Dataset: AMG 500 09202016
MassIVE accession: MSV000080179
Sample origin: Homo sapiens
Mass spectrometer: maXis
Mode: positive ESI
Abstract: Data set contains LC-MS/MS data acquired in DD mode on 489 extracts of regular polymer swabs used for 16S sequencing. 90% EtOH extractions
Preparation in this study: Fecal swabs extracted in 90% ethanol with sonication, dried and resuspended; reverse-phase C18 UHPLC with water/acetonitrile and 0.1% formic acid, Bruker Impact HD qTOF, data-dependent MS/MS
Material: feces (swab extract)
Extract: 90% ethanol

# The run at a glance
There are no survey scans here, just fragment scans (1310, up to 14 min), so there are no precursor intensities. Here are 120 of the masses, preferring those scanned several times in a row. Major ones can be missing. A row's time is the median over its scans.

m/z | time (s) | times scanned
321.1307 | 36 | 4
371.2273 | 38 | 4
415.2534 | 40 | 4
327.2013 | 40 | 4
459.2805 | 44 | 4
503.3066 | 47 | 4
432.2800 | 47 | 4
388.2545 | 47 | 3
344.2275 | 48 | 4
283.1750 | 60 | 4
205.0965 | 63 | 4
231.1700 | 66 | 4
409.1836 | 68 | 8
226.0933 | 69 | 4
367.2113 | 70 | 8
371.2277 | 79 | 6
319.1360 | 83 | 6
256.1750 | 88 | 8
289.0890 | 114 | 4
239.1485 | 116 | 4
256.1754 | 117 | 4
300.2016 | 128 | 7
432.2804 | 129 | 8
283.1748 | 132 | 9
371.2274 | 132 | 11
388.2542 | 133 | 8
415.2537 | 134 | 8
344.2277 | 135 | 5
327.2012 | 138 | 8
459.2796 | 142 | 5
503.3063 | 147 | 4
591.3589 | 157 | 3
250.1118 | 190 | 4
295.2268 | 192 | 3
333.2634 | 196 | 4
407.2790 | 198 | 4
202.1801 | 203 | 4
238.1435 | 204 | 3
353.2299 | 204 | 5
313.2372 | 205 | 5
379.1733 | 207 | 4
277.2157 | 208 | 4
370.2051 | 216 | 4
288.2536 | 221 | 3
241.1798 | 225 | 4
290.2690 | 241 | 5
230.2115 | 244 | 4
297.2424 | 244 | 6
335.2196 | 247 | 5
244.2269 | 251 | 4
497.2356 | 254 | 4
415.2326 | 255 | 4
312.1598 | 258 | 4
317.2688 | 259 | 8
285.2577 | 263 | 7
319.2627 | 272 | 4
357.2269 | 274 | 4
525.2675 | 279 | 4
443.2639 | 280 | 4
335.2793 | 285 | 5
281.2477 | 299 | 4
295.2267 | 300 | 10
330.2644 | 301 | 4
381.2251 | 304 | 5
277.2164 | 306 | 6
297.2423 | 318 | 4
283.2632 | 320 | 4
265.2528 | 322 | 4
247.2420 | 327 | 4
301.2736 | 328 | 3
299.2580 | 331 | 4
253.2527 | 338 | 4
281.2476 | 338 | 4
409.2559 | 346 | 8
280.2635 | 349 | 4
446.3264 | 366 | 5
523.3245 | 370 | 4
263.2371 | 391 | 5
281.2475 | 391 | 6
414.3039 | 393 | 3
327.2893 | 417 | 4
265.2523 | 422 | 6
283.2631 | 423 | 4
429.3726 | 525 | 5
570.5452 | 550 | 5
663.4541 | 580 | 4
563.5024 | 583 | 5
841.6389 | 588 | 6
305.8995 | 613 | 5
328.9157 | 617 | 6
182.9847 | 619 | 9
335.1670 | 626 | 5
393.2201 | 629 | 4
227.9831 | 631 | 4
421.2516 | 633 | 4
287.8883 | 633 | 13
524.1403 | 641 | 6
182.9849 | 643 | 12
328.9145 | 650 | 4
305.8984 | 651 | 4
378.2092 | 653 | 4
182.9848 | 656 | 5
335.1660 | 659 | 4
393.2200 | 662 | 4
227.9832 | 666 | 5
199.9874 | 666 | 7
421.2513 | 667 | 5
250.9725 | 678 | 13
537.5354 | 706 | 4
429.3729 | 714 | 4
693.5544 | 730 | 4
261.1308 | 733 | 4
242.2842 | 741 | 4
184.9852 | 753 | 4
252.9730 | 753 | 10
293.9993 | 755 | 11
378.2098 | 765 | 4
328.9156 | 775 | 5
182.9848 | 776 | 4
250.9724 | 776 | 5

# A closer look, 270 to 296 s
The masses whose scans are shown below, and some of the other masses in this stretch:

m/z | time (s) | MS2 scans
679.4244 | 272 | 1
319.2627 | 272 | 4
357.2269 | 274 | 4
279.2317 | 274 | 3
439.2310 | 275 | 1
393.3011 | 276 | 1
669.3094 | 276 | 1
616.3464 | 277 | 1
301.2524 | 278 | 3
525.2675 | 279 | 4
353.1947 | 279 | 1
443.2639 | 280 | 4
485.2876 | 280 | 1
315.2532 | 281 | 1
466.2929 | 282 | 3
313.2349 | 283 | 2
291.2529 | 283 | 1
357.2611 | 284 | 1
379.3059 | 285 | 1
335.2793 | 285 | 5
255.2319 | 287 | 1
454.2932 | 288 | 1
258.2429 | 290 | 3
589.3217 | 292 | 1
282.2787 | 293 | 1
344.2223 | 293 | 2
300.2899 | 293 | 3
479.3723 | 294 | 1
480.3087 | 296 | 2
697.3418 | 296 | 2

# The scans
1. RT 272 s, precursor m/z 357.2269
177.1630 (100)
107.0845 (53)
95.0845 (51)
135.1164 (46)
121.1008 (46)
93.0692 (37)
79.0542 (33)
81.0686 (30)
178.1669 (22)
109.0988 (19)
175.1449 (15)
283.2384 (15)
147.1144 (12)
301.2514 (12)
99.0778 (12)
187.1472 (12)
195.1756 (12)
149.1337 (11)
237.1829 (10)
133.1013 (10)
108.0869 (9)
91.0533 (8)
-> Ion C19H33O6+, likely [M+H]+ of C19H32O6; structure open.
Annotated peaks: m/z 187.1472 C14H19+ | m/z 177.1630 C13H21+ | m/z 135.1164 C10H15+ | m/z 133.1013 C10H13+ | m/z 121.1008 C9H13+ | m/z 107.0845 C8H11+ | m/z 95.0845 C7H11+ | m/z 93.0692 C7H9+ | m/z 91.0533 C7H7+ | m/z 81.0686 C6H9+ | m/z 79.0542 C6H7+

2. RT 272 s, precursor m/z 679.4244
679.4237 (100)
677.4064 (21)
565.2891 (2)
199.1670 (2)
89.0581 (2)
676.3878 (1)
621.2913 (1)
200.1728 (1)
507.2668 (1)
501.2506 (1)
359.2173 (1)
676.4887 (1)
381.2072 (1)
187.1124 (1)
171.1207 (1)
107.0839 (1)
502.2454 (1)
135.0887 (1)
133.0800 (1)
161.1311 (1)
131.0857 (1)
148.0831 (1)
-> Composition C32H64NaO13+; not identified further. Another ion of the same compound would help confirm this.

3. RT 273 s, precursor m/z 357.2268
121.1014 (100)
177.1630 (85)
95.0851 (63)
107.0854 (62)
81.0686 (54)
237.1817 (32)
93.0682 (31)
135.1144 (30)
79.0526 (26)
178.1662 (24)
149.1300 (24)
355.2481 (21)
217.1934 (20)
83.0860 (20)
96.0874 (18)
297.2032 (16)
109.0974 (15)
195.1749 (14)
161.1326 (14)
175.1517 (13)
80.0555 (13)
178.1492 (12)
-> Ion C19H33O6+, likely [M+H]+ of C19H32O6; structure open. A better scan would help confirm this.
Ranked candidates: 5,7-Megastigmadien-9-ol glucoside, CC1=C(C=CC(C)OC2OC(CO)C(O)C(O)C2O)C(C)(C)CCC1 as [M+H]+ (0.13) | Tsangane L 3-glucoside, CC1=C(CCC(C)O)C(C)(C)CC(OC2OC(CO)C(O)C(O)C2O)C1 as [M+H-H2O]+ (0.05) | none of these (0.82)
Annotated peaks: m/z 217.1934 C16H25+ | m/z 177.1630 C13H21+ | m/z 161.1326 C12H17+ | m/z 121.1014 C9H13+ | m/z 107.0854 C8H11+ | m/z 95.0851 C7H11+ | m/z 83.0860 C6H11+ | m/z 81.0686 C6H9+

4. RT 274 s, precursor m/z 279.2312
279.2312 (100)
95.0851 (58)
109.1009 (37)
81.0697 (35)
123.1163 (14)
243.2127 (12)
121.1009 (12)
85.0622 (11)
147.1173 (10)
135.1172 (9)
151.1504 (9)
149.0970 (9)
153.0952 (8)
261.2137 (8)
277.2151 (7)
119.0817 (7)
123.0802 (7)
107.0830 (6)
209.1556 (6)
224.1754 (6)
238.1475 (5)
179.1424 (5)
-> Composition C18H31O2+; not identified further. Likely class: Fatty Acyls. A better scan would help confirm this.
Annotated peaks: m/z 279.2312 C18H31O2+ precursor | m/z 179.1424 C12H19O+ | m/z 135.1172 C10H15+ | m/z 123.1163 C9H15+ | m/z 123.0802 C8H11O+ | m/z 121.1009 C9H13+ | m/z 109.1009 C8H13+ | m/z 95.0851 C7H11+ | m/z 81.0697 C6H9+

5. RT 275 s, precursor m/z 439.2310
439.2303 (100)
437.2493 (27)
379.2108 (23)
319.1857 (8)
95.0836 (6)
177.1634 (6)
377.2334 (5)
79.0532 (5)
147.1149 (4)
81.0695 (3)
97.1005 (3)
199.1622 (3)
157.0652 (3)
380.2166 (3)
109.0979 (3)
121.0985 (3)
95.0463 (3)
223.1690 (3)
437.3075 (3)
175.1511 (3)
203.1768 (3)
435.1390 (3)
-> Tentative composition C21H36NaO8+. A better scan would help confirm this.
Annotated peaks: m/z 439.2303 C21H36NaO8+ precursor | m/z 379.2108 C21H31O6+ | m/z 319.1857 C17H28NaO4+ | m/z 223.1690 C14H23O2+ | m/z 177.1634 C13H21+ | m/z 97.1005 C7H13+ | m/z 95.0463 C4H8NaO+ | m/z 81.0695 C6H9+ | m/z 79.0532 C6H7+

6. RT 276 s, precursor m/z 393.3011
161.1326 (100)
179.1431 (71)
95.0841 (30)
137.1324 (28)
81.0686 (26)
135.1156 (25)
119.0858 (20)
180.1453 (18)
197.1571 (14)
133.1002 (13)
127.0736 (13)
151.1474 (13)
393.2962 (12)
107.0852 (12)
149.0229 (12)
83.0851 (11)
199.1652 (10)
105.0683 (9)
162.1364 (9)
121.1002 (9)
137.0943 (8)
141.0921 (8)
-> Fragments with one fitting formula: 151.1474 C11H19+, 137.1324 C10H17+, 133.1002 C10H13+, 121.1002 C9H13+, 107.0852 C8H11+, 83.0851 C6H11+.

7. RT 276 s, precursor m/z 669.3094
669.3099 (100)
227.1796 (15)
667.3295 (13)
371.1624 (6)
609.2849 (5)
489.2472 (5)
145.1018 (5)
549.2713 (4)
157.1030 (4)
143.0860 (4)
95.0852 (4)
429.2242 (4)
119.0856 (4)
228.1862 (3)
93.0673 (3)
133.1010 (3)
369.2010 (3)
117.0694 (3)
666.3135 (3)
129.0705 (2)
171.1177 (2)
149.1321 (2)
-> Tentative composition C37H49O9S+.

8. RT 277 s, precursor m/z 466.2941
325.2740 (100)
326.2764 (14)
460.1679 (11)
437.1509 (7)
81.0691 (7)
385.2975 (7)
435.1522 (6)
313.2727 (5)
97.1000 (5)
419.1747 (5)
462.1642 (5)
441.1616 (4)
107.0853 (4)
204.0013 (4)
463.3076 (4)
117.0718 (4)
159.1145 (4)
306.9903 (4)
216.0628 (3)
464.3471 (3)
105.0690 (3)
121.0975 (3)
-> Fragments are those of a lysophosphatidylethanolamine. Mass fits LPE 17:1, C22H44NO7P, as [M+H]+.
Annotated peaks: m/z 313.2727 C19H37O3+ | m/z 107.0853 C8H11+ | m/z 97.1000 C7H13+ | m/z 81.0691 C6H9+

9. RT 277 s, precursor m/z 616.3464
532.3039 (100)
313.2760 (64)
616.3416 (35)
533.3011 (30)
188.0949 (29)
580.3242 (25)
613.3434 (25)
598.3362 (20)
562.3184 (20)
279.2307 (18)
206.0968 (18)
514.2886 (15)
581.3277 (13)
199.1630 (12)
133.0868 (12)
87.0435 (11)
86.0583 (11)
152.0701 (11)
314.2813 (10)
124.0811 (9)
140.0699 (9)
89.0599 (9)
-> Composition C27H55NO12P+; not identified further. A better scan would help confirm this.

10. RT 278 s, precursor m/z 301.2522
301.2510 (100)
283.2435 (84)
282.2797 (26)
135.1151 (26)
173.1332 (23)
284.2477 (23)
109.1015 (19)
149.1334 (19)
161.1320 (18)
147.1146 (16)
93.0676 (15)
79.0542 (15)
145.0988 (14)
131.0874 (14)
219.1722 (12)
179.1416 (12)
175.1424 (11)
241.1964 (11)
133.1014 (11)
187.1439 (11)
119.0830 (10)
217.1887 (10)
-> Tentative composition C21H33O+.

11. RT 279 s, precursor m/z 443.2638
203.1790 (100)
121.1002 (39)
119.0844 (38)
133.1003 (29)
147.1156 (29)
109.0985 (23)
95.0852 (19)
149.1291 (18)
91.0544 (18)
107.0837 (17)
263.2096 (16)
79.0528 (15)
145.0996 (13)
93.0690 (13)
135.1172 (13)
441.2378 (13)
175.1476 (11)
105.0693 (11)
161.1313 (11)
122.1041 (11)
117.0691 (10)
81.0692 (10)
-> Tentative composition C23H39O8+.
Ranked candidates for C23H38O8 [M+H]+: Cochliobolin E, CC(=O)OCC1C2C(COC3OC(CO)C(O)C(O)C3O)=C(C)C1(C)CCC2C(C)C (0.11) | none of these (0.89)
Annotated peaks: m/z 203.1790 C15H23+ | m/z 175.1476 C13H19+ | m/z 161.1313 C12H17+ | m/z 147.1156 C11H15+ | m/z 145.0996 C11H13+ | m/z 135.1172 C10H15+ | m/z 133.1003 C10H13+ | m/z 121.1002 C9H13+ | m/z 119.0844 C9H11+ | m/z 117.0691 C9H9+ | m/z 105.0693 C8H9+ | m/z 95.0852 C7H11+ | m/z 93.0690 C7H9+ | m/z 91.0544 C7H7+ | m/z 81.0692 C6H9+

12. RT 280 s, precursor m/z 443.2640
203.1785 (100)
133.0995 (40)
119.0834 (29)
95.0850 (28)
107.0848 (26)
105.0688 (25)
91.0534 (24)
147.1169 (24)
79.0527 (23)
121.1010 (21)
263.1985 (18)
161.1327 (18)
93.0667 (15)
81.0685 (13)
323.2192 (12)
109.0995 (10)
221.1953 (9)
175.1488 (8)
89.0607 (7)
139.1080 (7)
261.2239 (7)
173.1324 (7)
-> Ion C23H39O8+, likely [M+H]+ of C23H38O8; structure open.
Annotated peaks: m/z 323.2192 C19H31O4+ | m/z 263.1985 C17H27O2+ | m/z 203.1785 C15H23+ | m/z 173.1324 C13H17+ | m/z 161.1327 C12H17+ | m/z 147.1169 C11H15+ | m/z 121.1010 C9H13+ | m/z 107.0848 C8H11+ | m/z 105.0688 C8H9+ | m/z 95.0850 C7H11+ | m/z 91.0534 C7H7+

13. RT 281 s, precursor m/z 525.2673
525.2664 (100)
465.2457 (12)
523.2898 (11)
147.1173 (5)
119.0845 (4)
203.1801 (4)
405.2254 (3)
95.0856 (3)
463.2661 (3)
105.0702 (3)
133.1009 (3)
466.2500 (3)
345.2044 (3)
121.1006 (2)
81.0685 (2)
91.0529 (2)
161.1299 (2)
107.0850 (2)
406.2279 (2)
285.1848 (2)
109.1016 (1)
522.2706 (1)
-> Ion C25H42NaO10+, likely [M+Na]+ of C25H42O10; structure open. Another ion of the same compound would help confirm this.
Annotated peaks: m/z 525.2664 C25H42NaO10+ precursor | m/z 463.2661 C24H40NaO7+ | m/z 405.2254 C23H33O6+ | m/z 285.1848 C19H25O2+ | m/z 133.1009 C10H13+ | m/z 121.1006 C9H13+ | m/z 119.0845 C9H11+ | m/z 109.1016 C8H13+ | m/z 107.0850 C8H11+ | m/z 105.0702 C8H9+ | m/z 95.0856 C7H11+ | m/z 91.0529 C7H7+

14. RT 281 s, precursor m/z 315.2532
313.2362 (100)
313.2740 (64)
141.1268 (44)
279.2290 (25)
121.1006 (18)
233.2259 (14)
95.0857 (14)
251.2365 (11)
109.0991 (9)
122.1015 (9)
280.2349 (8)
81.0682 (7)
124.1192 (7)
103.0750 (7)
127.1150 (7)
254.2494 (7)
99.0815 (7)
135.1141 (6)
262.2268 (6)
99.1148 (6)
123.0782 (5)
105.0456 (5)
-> Composition C18H35O4+; not identified further.

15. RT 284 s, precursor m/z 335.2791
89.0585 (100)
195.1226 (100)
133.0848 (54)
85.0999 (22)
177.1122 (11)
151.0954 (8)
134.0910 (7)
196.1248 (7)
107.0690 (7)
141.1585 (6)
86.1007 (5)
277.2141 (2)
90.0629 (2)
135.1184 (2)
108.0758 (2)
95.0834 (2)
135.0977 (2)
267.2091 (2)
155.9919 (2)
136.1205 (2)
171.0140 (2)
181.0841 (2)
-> Tentative composition C18H39O5+. A better scan would help confirm this.
Ranked candidates for C18H38O5 [M+H]+: 2-[2-[2-(2-decoxyethoxy)ethoxy]ethoxy]ethanol, CCCCCCCCCCOCCOCCOCCOCCO (0.10) | none of these (0.90)
Annotated peaks: m/z 195.1226 C8H19O5+ | m/z 151.0954 C6H15O4+ | m/z 107.0690 C4H11O3+ | m/z 85.0999 C6H13+

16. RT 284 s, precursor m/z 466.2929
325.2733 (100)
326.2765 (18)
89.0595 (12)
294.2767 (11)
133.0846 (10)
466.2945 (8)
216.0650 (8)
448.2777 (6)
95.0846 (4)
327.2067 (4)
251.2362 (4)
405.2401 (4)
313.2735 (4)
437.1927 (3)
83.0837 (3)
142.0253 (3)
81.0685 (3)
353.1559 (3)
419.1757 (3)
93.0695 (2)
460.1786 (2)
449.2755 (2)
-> [M+H]+ of LPE 17:1, C22H44NO7P (rule-based lipid annotation).
Annotated peaks: m/z 466.2945 C22H45NO7P+ precursor | m/z 325.2733 C20H37O3+ | m/z 133.0846 C6H13O3+ | m/z 95.0846 C7H11+ | m/z 89.0595 C4H9O2+

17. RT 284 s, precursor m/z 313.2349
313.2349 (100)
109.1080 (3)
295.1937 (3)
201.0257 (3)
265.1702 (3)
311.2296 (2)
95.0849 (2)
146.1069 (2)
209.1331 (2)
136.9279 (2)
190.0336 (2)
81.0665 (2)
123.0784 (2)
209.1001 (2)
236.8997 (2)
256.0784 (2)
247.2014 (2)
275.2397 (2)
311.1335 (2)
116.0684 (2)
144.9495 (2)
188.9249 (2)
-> Composition C16H34NaO4+; not identified further. Another ion of the same compound would help confirm this.

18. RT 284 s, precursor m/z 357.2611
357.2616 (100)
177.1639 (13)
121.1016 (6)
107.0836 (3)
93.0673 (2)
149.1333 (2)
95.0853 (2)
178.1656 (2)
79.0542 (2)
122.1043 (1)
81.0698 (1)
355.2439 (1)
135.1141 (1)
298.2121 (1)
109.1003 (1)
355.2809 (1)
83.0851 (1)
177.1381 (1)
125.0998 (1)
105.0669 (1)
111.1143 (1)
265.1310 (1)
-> [M+Na]+ of C18H38O5; a weak lead is 2-[2-[2-(2-decoxyethoxy)ethoxy]ethoxy]ethanol, CCCCCCCCCCOCCOCCOCCOCCO or something close to it. Likely class: Organooxygen compounds. Another ion of the same compound would help confirm this.
Annotated peaks: m/z 357.2616 C18H38NaO5+ precursor | m/z 177.1639 C13H21+ | m/z 121.1016 C9H13+ | m/z 109.1003 C8H13+ | m/z 95.0853 C7H11+ | m/z 83.0851 C6H11+ | m/z 81.0698 C6H9+ | m/z 79.0542 C6H7+

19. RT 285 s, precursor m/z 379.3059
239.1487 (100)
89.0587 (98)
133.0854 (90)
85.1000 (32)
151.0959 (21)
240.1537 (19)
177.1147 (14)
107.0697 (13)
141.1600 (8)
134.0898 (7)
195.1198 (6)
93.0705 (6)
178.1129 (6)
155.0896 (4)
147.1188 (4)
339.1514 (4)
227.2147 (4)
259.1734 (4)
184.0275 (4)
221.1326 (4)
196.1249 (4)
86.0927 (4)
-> Ion C20H43O6+, likely [M+H]+ of C20H42O6; structure open. A better scan would help confirm this.
Ranked candidates for C20H42O6 [M+H]+: 2-[2-[2-[2-(2-decoxyethoxy)ethoxy]ethoxy]ethoxy]ethanol, CCCCCCCCCCOCCOCCOCCOCCOCCO (0.28) | CCCCCCC(C)CCOCCOCCOCCOCCOCCO (0.05) | CCCC(C)CCCCCOCCOCCOCCOCCOCCO (0.04) | CCCCCCCC(C)COCCOCCOCCOCCOCCO (0.04) | CC(C)CCCCCCCOCCOCCOCCOCCOCCO (0.03) | none of these (0.56)
Annotated peaks: m/z 239.1487 C10H23O6+ | m/z 151.0959 C6H15O4+ | m/z 133.0854 C6H13O3+ | m/z 107.0697 C4H11O3+ | m/z 89.0587 C4H9O2+ | m/z 85.1000 C6H13+

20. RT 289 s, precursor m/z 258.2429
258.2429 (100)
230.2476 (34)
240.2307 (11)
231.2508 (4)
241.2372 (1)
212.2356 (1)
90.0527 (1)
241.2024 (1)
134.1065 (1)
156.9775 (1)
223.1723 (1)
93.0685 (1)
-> Ion C15H32NO2+, likely [M+H]+ of C15H31NO2; structure open.
Annotated peaks: m/z 258.2429 C15H32NO2+ precursor | m/z 240.2307 C15H30NO+ | m/z 230.2476 C14H32NO+

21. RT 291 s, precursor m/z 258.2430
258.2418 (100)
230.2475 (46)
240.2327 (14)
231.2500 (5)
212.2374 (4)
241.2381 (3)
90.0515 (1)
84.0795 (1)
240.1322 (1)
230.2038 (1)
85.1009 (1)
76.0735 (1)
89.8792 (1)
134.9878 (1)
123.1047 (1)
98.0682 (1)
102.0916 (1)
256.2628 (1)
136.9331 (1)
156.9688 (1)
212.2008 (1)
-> Precursor loses H2O to 240.2327, CO to 230.2475.

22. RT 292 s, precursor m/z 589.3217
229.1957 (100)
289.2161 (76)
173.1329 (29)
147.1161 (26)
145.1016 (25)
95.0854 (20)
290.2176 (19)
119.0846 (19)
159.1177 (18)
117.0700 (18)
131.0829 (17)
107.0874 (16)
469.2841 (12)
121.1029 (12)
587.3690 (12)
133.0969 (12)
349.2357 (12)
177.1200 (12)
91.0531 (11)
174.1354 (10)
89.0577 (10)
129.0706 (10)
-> Fragments with one fitting formula: 147.1161 C11H15+, 133.0969 C5H13N2O2+, 119.0846 C9H11+, 117.0700 C9H9+, 95.0854 C7H11+.

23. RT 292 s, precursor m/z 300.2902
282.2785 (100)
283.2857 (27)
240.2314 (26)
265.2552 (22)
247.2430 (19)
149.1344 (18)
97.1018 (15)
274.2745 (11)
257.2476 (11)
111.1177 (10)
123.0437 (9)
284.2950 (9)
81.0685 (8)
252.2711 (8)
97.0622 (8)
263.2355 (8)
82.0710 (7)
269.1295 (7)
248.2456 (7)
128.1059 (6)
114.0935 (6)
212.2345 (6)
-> Composition C18H38NO2+; not identified further.
Annotated peaks: m/z 282.2785 C18H36NO+ | m/z 240.2314 C15H30NO+ | m/z 128.1059 C7H14NO+

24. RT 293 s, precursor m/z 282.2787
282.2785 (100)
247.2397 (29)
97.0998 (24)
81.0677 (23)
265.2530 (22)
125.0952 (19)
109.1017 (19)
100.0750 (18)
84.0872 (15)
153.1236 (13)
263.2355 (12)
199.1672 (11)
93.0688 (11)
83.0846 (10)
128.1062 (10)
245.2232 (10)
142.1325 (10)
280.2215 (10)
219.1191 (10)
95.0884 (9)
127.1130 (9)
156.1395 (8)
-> Composition C18H36NO+; not identified further.

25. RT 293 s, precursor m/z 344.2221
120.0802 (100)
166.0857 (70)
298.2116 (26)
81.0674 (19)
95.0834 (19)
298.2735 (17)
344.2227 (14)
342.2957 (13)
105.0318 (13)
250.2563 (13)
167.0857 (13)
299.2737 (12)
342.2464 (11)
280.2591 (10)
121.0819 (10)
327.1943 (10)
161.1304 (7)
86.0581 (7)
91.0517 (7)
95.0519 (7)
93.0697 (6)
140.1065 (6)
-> Ion C21H30NO3+, likely [M+H]+ of C21H29NO3; structure open. Likely class: Carboxylic acids and derivatives.
Annotated peaks: m/z 344.2227 C21H30NO3+ precursor | m/z 327.1943 C21H27O3+ | m/z 167.0857 C13H11+ | m/z 166.0857 C9H12NO2+ | m/z 140.1065 C8H14NO+ | m/z 120.0802 C8H10N+ | m/z 93.0697 C7H9+

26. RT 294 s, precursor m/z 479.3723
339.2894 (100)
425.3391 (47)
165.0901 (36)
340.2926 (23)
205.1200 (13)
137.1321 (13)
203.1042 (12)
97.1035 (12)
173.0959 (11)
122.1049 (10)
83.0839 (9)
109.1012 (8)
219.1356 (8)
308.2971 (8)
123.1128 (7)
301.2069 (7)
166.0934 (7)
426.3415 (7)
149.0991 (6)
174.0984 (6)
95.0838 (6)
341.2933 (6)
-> Tentative composition C29H51O5+.

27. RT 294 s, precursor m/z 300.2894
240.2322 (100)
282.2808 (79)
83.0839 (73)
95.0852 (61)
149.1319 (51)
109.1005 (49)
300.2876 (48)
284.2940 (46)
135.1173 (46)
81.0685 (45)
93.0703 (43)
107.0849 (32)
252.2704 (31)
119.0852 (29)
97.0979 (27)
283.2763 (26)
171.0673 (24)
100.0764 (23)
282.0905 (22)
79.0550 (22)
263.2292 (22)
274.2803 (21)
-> Composition C18H38NO2+; not identified further.

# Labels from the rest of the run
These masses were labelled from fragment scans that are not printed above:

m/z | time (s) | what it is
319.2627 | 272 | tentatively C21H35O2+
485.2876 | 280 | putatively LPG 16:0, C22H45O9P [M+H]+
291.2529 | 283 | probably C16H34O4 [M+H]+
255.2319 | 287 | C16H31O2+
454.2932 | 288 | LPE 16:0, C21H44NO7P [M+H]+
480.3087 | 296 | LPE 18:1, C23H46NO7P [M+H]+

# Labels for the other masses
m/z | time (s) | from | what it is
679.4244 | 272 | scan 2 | probably C32H64NaO13+
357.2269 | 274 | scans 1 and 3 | probably C19H32O6 [M+H]+
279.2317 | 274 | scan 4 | probably C18H31O2+
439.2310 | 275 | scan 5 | tentatively C21H36NaO8+
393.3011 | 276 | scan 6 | unassigned
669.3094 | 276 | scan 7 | tentatively C37H49O9S+
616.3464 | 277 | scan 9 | probably C27H55NO12P+
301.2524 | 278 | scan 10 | tentatively C21H33O+
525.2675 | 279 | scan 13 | probably C25H42O10 [M+Na]+
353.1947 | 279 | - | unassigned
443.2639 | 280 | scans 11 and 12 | probably C23H38O8 [M+H]+
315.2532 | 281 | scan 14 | probably C18H35O4+
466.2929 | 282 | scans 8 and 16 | LPE 17:1, C22H44NO7P [M+H]+
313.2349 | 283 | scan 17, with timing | probably [M+Na]+ of the molecule that gives 291.2529 (C16H34O4)
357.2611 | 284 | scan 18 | tentatively 2-[2-[2-(2-decoxyethoxy)ethoxy]ethoxy]ethanol or an isomer, C18H38O5 [M+Na]+, usually a lab contaminant
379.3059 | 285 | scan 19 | probably C20H42O6 [M+H]+
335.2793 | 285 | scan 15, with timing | probably [M+H]+ of the molecule that gives 357.2611 (C18H38O5), usually a lab contaminant
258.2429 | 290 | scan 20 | probably C15H31NO2 [M+H]+
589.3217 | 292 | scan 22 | unassigned
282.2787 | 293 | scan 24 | probably C18H36NO+
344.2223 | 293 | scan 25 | probably C21H29NO3 [M+H]+
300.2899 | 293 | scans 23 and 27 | C18H38NO2+
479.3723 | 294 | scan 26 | tentatively C29H51O5+
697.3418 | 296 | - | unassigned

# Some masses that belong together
- At 283 s, 2 masses probably come from one molecule, C16H34O4: 291.2529 [M+H]+ and 313.2349 [M+Na]+.
- At 284 s, 2 masses probably come from one molecule, tentatively 2-[2-[2-(2-decoxyethoxy)ethoxy]ethoxy]ethanol or an isomer (C18H38O5), usually a lab contaminant: 357.2611 [M+Na]+ and 335.2793 [M+H]+.